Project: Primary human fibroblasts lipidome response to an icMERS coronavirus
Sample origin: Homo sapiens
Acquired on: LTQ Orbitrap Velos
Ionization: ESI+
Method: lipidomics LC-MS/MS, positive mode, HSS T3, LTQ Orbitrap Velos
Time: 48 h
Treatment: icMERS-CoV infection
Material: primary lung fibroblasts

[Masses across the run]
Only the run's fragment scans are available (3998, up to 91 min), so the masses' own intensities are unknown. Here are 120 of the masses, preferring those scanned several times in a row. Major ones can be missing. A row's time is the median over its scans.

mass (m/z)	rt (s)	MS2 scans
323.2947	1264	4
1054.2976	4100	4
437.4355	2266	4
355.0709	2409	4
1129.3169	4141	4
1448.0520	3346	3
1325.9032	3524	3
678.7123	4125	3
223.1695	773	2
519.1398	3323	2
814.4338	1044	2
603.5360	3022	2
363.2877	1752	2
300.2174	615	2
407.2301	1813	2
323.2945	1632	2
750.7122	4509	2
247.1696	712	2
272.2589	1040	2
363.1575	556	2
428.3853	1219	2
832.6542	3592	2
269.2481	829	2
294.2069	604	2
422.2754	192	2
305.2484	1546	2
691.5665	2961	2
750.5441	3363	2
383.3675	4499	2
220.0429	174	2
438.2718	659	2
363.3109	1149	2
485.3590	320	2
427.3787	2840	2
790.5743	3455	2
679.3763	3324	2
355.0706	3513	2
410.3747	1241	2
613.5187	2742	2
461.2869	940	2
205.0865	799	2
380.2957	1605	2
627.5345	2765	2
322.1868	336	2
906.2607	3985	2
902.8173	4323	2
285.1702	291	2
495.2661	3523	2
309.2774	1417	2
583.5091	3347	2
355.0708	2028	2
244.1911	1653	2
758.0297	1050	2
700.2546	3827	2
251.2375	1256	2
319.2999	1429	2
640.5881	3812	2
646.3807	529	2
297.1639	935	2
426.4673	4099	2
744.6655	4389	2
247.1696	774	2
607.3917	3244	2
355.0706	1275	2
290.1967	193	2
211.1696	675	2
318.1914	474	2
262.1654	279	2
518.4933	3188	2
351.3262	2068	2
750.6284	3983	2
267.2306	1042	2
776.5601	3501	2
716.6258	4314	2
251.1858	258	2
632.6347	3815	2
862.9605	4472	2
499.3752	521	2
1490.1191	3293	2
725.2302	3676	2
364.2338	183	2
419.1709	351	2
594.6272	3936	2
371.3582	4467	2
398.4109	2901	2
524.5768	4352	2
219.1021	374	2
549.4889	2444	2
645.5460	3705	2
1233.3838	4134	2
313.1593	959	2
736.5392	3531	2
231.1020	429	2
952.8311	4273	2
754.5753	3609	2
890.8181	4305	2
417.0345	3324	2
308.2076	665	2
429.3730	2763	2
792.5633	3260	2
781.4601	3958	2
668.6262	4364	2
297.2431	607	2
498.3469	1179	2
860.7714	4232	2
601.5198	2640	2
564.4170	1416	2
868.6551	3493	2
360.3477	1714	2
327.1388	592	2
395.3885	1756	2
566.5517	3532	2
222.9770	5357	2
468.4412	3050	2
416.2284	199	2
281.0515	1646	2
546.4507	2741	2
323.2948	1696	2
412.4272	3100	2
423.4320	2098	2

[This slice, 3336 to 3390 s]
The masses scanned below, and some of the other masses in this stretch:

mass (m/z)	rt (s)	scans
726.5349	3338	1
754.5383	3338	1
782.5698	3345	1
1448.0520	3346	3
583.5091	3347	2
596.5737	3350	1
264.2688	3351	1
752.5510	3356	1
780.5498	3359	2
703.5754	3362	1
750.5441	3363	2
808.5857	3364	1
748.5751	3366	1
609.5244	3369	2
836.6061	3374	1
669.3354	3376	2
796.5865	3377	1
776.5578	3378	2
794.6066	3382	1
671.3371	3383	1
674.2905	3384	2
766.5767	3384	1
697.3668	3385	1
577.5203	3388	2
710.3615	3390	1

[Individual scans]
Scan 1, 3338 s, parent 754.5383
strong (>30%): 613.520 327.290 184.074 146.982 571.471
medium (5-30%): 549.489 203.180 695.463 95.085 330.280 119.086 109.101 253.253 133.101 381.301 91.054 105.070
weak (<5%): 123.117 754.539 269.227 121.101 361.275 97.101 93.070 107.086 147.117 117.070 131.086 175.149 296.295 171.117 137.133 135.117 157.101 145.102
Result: Fragments: 613.520 C40H69O4+, 327.290 C20H39O3+. The ion is C42H77NO8P+. Estimated probability 1.00.

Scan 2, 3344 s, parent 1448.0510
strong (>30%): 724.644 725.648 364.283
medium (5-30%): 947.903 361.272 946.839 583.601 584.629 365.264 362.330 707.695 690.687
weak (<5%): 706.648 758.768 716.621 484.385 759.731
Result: Tentative composition C82H149N2O14P2+. This ion alone may not settle the call. Much of the strong signal is not assigned to this ion.

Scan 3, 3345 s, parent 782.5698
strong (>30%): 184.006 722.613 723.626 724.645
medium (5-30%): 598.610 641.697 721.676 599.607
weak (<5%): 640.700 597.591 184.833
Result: Tentative composition C44H81NO8P+. Much of the strong signal is not assigned to this ion.

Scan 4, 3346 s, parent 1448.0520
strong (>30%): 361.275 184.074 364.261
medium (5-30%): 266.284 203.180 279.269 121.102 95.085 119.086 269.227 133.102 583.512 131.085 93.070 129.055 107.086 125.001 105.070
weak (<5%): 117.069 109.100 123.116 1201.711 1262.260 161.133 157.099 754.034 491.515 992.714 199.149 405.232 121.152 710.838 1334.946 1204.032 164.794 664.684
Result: A weak lead: PE O-36:5, C41H74NO7P, [2M+H]+. This ion alone may not settle the call. Estimated probability 0.52.

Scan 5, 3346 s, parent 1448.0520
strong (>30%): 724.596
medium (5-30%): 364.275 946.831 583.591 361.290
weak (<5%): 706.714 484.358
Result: Tentative composition C82H149N2O14P2+. This ion alone may not settle the call. Much of the strong signal is not assigned to this ion.

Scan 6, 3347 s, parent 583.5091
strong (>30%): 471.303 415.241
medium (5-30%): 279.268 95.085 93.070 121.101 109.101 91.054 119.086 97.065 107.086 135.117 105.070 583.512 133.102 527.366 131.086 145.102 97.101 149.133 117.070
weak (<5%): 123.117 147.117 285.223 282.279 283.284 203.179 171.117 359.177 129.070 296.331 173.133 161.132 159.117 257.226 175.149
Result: Low-mass fragments fit 121.101 C9H13+, 109.101 C8H13+, 95.085 C7H11+, 93.070 C7H9+, 91.054 C7H7+.

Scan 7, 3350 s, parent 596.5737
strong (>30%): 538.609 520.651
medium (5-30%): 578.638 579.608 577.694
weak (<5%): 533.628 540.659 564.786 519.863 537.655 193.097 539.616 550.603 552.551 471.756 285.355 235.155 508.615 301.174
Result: Reads as inorganic or metal-containing ion. Estimated probability 0.65.

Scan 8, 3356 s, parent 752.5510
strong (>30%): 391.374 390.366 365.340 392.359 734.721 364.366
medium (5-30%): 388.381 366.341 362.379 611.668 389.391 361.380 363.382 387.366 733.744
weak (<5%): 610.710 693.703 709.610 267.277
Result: Tentative composition C43H77NO7P+. What was isolated is the M+2 isotope of that ion.

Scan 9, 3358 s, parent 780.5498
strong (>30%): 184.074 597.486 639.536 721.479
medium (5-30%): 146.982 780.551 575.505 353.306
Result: Fragments: 721.479 C39H71NaO8P+, 146.982 C2H5NaO4P+. Tentative composition C42H80NNaO8P+. Estimated probability 0.64.

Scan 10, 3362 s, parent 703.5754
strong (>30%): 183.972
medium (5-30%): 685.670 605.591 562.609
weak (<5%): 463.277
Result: Tentative composition C39H80N2O6P+. A better scan would help confirm this. Much of the strong signal is not assigned to this ion.

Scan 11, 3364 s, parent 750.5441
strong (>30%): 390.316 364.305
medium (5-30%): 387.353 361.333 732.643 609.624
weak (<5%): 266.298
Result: The ion is C43H77NO7P+. A better scan would help confirm this. Estimated probability 0.97.

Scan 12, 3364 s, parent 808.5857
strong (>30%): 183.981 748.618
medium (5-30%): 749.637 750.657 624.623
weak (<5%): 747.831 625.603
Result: Tentative composition C46H83NO8P+. A better scan would help confirm this.

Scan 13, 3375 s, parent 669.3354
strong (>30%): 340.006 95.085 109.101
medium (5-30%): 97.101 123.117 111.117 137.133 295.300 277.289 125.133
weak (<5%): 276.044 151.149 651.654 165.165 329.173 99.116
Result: Low-mass fragments fit 123.117 C9H15+, 111.117 C8H15+, 109.101 C8H13+, 97.101 C7H13+, 95.085 C7H11+.

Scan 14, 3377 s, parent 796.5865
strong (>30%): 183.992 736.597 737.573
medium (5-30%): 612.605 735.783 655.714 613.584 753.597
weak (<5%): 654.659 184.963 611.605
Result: Tentative composition C45H83NO8P+.

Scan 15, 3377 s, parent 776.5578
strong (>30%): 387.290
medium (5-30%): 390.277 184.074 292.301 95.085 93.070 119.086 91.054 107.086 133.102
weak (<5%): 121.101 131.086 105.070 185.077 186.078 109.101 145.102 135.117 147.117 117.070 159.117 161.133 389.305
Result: Assigned product ions: 390.277 C20H41NO4P+, 387.290 C25H39O3+, 292.301 C20H38N+, 184.074 C5H15NO4P+. The ion is C45H79NO7P+. Estimated probability 1.00.

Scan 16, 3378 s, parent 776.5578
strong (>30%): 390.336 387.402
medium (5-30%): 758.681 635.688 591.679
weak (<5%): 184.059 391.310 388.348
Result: The ion is C45H79NO7P+. Estimated probability 0.97. Likely class: Glycerophospholipids. A better scan would help confirm this.

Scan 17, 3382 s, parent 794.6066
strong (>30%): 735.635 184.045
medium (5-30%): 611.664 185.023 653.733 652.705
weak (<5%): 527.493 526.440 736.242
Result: The ion is C46H85NO7P+. A better scan would help confirm this.

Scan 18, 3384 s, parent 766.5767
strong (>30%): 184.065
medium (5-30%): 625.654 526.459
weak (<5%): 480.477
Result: A weak lead: PC 36:3, C44H82NO8P, [M+H-H2O]+. Estimated probability 0.57.

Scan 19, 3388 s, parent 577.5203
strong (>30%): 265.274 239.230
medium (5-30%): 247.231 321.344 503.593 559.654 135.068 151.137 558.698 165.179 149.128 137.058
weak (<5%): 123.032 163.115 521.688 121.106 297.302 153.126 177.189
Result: The ion is C37H69O4+. A better scan would help confirm this. Much of the strong signal is not assigned to this ion.

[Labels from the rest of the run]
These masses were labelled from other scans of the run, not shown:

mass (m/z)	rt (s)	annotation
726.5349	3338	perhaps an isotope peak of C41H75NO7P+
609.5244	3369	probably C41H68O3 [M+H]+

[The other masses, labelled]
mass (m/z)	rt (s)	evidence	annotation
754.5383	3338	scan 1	C42H77NO8P+
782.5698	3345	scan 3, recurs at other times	tentatively C44H81NO8P+ (the spectrum may be mixed) (perhaps background, or a peak's tail)
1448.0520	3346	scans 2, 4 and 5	tentatively PE O-36:5, C41H74NO7P [2M+H]+
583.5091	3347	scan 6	not assigned
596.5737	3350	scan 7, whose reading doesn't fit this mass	not assigned
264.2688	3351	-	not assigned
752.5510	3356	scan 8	perhaps an isotope peak of C43H77NO7P+
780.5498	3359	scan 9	tentatively C42H80NNaO8P+
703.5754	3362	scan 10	tentatively C39H80N2O6P+ (the spectrum may be mixed)
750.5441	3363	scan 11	probably C43H77NO7P+
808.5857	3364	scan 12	tentatively C46H83NO8P+
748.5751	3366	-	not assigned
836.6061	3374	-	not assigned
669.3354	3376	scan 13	not assigned
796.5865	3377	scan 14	tentatively C45H83NO8P+
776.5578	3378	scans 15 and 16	C45H79NO7P+
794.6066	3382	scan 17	probably C46H85NO7P+
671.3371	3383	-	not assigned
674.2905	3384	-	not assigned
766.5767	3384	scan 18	tentatively PC 36:3, C44H82NO8P [M+H-H2O]+
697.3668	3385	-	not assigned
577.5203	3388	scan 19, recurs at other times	probably C37H69O4+ (the spectrum may be mixed) (perhaps background, or a peak's tail)
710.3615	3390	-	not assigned